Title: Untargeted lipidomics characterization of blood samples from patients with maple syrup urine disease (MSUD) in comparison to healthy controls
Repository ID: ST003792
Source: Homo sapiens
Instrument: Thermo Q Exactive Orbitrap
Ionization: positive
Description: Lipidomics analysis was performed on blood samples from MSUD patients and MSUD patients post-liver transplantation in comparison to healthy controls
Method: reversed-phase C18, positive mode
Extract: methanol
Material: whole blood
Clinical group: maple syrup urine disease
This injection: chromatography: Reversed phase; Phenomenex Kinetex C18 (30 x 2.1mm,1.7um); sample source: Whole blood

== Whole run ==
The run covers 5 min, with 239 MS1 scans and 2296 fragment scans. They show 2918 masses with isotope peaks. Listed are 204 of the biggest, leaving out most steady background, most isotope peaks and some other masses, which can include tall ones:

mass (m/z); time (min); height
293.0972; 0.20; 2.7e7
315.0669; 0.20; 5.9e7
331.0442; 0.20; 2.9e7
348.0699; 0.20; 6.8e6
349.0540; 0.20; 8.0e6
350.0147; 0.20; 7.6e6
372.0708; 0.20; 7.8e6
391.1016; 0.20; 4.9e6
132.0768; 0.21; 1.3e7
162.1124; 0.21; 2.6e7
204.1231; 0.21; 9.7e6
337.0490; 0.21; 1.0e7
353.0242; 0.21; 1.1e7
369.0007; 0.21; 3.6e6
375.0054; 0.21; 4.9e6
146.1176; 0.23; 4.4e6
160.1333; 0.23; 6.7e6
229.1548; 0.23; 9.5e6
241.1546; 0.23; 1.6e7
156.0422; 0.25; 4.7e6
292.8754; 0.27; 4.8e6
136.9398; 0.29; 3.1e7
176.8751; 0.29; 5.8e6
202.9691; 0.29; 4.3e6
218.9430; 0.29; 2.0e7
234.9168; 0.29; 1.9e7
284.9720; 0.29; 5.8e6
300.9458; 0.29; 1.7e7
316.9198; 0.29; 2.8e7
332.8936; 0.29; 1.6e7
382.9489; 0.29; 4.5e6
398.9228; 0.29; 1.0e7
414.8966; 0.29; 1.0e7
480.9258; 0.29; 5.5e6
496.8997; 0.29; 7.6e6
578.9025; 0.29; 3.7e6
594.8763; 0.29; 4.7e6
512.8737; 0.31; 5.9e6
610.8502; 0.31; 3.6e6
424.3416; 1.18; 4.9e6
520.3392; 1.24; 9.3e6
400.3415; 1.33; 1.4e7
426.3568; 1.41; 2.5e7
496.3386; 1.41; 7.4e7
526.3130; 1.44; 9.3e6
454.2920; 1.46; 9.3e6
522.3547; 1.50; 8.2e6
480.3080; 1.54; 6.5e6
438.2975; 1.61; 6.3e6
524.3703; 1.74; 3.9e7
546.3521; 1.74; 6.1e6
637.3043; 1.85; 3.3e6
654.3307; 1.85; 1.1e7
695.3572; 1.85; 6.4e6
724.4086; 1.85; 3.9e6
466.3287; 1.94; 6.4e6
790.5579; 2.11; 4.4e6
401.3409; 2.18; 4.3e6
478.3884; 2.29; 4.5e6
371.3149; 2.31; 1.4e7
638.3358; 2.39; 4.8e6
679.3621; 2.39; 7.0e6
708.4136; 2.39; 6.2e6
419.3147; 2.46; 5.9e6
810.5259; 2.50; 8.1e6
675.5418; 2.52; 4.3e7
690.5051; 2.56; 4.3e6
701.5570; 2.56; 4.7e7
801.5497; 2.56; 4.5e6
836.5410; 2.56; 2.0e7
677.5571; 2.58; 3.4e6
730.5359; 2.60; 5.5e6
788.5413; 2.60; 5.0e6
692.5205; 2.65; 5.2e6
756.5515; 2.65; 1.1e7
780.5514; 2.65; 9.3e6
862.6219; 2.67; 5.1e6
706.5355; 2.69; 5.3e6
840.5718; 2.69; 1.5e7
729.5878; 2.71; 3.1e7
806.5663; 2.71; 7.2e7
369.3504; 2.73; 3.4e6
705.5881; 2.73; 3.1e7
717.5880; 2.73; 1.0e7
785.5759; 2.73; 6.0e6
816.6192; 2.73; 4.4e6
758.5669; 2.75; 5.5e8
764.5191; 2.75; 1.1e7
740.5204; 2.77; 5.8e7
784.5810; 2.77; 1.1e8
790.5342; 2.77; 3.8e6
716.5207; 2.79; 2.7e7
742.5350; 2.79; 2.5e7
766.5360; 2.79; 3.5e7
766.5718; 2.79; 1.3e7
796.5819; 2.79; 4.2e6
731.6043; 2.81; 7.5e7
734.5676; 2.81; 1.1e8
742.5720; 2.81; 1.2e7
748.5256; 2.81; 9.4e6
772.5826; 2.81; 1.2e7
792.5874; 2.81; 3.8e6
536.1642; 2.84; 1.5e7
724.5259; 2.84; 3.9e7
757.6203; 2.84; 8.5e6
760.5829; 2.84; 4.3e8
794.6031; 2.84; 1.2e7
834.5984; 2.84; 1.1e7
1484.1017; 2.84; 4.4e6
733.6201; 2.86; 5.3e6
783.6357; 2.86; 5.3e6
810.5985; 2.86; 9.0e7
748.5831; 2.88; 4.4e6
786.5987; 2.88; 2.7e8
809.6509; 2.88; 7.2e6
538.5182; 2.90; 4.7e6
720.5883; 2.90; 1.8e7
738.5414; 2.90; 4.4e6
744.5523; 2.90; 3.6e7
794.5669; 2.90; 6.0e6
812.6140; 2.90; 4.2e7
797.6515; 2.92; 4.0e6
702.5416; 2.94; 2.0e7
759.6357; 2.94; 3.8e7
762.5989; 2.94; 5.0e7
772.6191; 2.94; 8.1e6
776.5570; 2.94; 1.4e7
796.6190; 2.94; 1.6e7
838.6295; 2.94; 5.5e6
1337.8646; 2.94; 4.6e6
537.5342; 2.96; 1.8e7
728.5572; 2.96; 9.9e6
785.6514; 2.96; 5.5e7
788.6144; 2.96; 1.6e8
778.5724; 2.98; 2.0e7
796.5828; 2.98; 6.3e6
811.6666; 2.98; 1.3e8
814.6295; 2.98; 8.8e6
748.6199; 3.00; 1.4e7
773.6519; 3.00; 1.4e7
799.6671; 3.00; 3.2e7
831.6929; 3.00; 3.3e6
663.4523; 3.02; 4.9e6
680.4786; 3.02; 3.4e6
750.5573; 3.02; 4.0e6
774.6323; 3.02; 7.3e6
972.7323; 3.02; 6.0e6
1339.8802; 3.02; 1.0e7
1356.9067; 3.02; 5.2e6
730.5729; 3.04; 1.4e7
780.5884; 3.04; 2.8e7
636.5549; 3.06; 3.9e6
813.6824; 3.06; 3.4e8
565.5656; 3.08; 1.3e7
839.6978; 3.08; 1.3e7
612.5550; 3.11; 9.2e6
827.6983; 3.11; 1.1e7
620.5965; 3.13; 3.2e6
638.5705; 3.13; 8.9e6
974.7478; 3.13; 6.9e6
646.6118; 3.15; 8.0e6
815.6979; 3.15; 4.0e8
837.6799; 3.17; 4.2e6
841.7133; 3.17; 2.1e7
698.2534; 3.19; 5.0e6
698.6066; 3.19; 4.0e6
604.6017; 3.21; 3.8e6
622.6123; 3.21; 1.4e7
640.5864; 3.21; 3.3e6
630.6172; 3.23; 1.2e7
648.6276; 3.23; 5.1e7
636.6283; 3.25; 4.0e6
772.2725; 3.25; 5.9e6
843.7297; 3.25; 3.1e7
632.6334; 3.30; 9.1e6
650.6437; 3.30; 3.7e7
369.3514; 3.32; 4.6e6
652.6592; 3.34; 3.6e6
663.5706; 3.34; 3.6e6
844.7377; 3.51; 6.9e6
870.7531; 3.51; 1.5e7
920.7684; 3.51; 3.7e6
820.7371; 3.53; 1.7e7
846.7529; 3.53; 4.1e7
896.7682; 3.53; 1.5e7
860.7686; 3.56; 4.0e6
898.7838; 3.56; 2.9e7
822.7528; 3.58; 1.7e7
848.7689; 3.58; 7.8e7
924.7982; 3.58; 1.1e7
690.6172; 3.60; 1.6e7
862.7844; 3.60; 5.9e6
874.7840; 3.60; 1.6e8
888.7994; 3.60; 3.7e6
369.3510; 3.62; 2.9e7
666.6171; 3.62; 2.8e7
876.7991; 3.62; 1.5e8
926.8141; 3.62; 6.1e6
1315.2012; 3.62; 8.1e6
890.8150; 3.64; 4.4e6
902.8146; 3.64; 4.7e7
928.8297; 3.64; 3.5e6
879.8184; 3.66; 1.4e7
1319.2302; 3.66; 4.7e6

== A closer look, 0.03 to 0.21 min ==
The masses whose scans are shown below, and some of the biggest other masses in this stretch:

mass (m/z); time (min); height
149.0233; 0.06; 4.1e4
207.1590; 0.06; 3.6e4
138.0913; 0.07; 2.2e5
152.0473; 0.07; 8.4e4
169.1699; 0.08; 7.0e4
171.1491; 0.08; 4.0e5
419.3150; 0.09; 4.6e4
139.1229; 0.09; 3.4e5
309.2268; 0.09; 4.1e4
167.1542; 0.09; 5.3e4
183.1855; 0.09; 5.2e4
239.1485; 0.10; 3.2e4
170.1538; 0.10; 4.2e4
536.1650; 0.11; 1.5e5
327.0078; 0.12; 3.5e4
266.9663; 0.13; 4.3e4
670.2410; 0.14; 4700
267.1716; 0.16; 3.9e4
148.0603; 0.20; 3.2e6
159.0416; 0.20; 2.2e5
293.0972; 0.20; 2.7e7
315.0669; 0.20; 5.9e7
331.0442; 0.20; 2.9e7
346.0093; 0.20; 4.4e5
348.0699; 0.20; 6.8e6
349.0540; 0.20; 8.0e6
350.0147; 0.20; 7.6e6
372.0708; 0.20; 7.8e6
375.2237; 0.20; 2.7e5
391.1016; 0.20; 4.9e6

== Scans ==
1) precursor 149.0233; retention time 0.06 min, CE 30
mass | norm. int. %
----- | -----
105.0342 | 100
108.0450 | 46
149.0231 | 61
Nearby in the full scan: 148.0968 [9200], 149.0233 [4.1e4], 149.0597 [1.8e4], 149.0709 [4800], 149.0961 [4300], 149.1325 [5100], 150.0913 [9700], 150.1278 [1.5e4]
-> Best ion formula, uncertain: C8H5O3+. A better scan would help confirm this.
Peak assignments: m/z 149.0231 C8H5O3+ (precursor); m/z 105.0342 C7H5O+ (CO2 lost)

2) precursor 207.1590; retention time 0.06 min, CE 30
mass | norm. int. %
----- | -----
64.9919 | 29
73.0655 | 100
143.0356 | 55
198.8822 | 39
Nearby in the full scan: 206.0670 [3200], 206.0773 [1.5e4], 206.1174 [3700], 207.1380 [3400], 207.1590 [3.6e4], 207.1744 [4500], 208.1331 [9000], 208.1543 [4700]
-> Best ion formula, uncertain: C10H23O4+. Some main peaks are unassigned, so the spectrum may be mixed.

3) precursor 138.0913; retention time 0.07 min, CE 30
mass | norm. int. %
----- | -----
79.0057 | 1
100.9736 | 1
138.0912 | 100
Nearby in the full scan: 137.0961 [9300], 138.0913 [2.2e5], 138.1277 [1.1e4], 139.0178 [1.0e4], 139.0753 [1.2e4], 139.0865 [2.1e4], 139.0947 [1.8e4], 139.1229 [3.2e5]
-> Best ion formula, uncertain: C8H12NO+. A better scan would help confirm this.

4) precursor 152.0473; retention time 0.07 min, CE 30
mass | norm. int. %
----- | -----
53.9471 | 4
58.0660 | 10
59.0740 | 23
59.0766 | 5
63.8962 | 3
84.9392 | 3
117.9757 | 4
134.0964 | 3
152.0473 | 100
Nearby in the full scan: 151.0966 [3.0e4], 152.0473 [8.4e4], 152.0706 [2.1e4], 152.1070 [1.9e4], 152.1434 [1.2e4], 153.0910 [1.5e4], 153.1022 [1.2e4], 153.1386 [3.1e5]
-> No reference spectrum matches. Formula candidates: C4H11NO3P+ 0.09.

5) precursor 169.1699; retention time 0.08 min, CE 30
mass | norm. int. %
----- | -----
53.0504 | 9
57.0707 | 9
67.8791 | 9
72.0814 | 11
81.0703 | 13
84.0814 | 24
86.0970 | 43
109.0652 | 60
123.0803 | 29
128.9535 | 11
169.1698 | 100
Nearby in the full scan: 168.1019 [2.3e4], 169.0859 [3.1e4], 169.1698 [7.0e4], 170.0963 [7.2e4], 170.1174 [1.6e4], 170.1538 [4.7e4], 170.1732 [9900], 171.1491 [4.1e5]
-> Best ion formula, uncertain: C10H21N2+. The call may need more than this one scan.

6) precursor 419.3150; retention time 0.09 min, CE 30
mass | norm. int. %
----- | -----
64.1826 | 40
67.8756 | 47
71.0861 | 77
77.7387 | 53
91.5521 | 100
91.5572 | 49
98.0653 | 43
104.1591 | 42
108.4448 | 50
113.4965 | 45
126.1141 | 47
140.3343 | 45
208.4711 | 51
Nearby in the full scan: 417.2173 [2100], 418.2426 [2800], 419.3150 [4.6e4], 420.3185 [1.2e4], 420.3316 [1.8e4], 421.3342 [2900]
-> The ion is C26H43O4+. Some main peaks are unassigned, so the spectrum may be mixed.

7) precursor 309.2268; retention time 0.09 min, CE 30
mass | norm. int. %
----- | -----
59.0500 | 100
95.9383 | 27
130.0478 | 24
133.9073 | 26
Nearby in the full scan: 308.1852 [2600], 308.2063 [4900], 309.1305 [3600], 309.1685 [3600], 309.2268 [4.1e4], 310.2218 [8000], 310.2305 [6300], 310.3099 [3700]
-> [M+H]+ of C15H32O6; best candidate, uncertain: PPG (5), CC(O)COC(C)COC(C)COC(C)COC(C)CO.
Peak assignments: m/z 59.0500 C3H7O+
Possible structures for C15H32O6 [M+H]+ (probability): PPG (5), CC(O)COC(C)COC(C)COC(C)COC(C)CO: 0.67; none of these: 0.33

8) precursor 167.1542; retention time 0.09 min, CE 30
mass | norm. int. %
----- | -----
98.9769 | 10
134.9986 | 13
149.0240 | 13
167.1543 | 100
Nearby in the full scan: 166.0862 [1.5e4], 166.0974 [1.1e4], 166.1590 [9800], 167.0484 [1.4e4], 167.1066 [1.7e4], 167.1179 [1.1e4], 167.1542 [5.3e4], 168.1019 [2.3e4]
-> Best ion formula, uncertain: C10H19N2+. The spectrum may be mixed.

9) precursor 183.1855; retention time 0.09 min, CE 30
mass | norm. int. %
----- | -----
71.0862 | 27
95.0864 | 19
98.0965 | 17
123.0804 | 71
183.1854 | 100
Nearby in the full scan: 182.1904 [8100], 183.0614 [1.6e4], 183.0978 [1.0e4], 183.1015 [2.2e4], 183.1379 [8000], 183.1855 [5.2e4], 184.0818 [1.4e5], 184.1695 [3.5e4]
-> Best ion formula, uncertain: C11H23N2+. The spectrum may be mixed.

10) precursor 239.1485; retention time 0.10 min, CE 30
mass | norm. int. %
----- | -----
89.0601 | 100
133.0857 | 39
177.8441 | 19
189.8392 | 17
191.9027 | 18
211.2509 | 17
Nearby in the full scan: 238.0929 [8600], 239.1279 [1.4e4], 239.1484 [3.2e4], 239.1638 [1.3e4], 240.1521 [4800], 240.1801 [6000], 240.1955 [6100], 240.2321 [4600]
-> Likely pentaethylene glycol, OCCOCCOCCOCCOCCO (C10H22O6, [M+H]+). The spectrum may be mixed.
Peak assignments: m/z 133.0857 C6H13O3+; m/z 89.0601 C4H9O2+
Possible structures for C10H22O6 [M+H]+ (probability): pentaethylene glycol, OCCOCCOCCOCCOCCO: 0.72; none of these: 0.28

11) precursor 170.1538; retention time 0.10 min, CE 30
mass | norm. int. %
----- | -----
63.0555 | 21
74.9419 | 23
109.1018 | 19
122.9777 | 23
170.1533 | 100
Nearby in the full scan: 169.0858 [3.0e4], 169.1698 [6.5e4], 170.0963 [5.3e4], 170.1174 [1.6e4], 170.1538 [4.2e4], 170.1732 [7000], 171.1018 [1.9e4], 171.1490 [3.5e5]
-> Best ion formula, uncertain: C10H20NO+. The spectrum may be mixed.

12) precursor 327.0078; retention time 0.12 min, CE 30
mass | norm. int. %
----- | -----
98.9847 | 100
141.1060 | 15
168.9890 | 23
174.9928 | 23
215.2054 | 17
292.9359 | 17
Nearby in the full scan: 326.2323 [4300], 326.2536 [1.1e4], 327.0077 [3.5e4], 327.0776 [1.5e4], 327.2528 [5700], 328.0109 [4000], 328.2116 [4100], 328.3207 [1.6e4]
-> Best ion formula, uncertain: C9H19Cl3O4P+.

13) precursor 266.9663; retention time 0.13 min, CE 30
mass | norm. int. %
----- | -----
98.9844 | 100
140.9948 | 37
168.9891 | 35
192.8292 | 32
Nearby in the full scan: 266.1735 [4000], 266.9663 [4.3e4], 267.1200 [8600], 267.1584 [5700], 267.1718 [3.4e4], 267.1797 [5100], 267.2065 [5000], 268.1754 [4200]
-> [M+H]+ of C3H8O10P2; a weak lead is 2,3-Bisphosphoglyceric acid, O=C(O)C(COP(=O)(O)O)OP(=O)(O)O or something close to it. The spectrum may be mixed.
Peak assignments: m/z 140.9948 C2H6O5P+; m/z 98.9844 H4O4P+
Possible structures for C3H8O10P2 [M+H]+ (probability): 2,3-Bisphosphoglyceric acid, O=C(O)C(COP(=O)(O)O)OP(=O)(O)O: 0.28; 1,3-Bisphosphoglyceric acid, O=C(OP(=O)(O)O)C(O)COP(=O)(O)O: 0.21; none of these: 0.51

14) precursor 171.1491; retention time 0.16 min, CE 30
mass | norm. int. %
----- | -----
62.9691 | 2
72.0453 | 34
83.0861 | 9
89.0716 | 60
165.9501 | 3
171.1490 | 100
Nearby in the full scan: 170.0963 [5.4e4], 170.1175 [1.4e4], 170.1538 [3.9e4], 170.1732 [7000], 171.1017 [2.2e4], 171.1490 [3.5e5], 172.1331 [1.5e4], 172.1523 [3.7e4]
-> Likely formula C9H18N2O ([M+H]+, ion C9H19N2O+).
Peak assignments: m/z 171.1490 C9H19N2O+ (precursor); m/z 89.0716 C3H9N2O+ (C6H10 lost); m/z 83.0861 C6H11+ (C3H8N2O lost); m/z 72.0453 C3H6NO+ (C6H13N lost)
Possible structures for C9H18N2O [M+H]+ (probability): 3-Cyclohexyl-1,1-dimethylurea, CN(C)C(=O)NC1CCCCC1: 0.28; none of these: 0.72

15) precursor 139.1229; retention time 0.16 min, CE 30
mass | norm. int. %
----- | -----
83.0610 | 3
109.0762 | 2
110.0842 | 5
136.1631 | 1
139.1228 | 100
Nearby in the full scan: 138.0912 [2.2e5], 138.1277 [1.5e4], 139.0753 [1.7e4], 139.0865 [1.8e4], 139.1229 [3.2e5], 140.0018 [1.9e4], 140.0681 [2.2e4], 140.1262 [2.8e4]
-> Likely formula C8H14N2 ([M+H]+, ion C8H15N2+).
Peak assignments: m/z 139.1228 C8H15N2+ (precursor); m/z 109.0762 C6H9N2+ (C2H6 lost); m/z 83.0610 C4H7N2+ (C4H8 lost)

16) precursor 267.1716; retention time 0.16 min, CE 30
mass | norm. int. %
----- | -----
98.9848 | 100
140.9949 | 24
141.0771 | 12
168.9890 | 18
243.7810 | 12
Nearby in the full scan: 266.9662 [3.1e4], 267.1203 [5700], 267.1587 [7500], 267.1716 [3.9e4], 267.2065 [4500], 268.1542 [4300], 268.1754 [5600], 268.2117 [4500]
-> The ion is C12H28O4P+. Class: Organic phosphoric acids and derivatives.
Peak assignments: m/z 98.9848 H4O4P+
Possible structures for C12H27O4P [M+H]+ (probability): Tributyl phosphate, CCCCOP(=O)(OCCCC)OCCCC: 0.31; Triisobutyl phosphate, CC(C)COP(=O)(OCC(C)C)OCC(C)C: 0.07; none of these: 0.62

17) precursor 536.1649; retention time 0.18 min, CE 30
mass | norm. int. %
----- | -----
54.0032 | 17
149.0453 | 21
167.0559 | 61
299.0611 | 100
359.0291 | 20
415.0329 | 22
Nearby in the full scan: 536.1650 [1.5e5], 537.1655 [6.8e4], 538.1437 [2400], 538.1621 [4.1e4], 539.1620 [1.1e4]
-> Likely siloxane background ion.

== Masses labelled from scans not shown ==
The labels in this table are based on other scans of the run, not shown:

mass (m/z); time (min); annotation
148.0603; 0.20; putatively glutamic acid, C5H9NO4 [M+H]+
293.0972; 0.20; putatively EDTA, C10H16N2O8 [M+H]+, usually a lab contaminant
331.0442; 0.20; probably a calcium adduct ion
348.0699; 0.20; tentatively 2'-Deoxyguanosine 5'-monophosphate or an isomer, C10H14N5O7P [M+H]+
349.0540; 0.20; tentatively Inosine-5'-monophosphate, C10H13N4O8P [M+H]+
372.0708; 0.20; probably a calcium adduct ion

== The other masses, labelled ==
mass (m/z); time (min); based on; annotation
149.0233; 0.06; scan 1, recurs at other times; tentatively C8H5O3+ (perhaps background, or a peak's tail)
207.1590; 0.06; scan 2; tentatively C10H23O4+ (the spectrum may be mixed)
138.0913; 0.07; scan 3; tentatively C8H12NO+
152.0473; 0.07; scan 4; unlabelled
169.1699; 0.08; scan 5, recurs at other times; tentatively C10H21N2+ (perhaps background, or a peak's tail)
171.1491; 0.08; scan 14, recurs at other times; probably C9H18N2O [M+H]+ (perhaps background, or a peak's tail)
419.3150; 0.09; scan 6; probably C26H43O4+ (the spectrum may be mixed)
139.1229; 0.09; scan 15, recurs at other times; probably C8H14N2 [M+H]+ (perhaps background, or a peak's tail)
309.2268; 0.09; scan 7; tentatively PPG (5), C15H32O6 [M+H]+, usually a lab contaminant
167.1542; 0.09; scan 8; tentatively C10H19N2+ (the spectrum may be mixed)
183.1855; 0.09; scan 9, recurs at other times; tentatively C11H23N2+ (the spectrum may be mixed) (perhaps background, or a peak's tail)
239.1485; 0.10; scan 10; likely pentaethylene glycol, C10H22O6 [M+H]+ (the spectrum may be mixed), usually a lab contaminant
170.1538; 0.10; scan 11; tentatively C10H20NO+ (the spectrum may be mixed)
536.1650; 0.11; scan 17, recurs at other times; probably a siloxane background ion (perhaps background, or a peak's tail)
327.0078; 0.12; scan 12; tentatively C9H19Cl3O4P+
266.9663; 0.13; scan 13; tentatively 2,3-Bisphosphoglyceric acid or an isomer, C3H8O10P2 [M+H]+ (the spectrum may be mixed)
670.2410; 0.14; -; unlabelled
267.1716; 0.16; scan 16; C12H28O4P+
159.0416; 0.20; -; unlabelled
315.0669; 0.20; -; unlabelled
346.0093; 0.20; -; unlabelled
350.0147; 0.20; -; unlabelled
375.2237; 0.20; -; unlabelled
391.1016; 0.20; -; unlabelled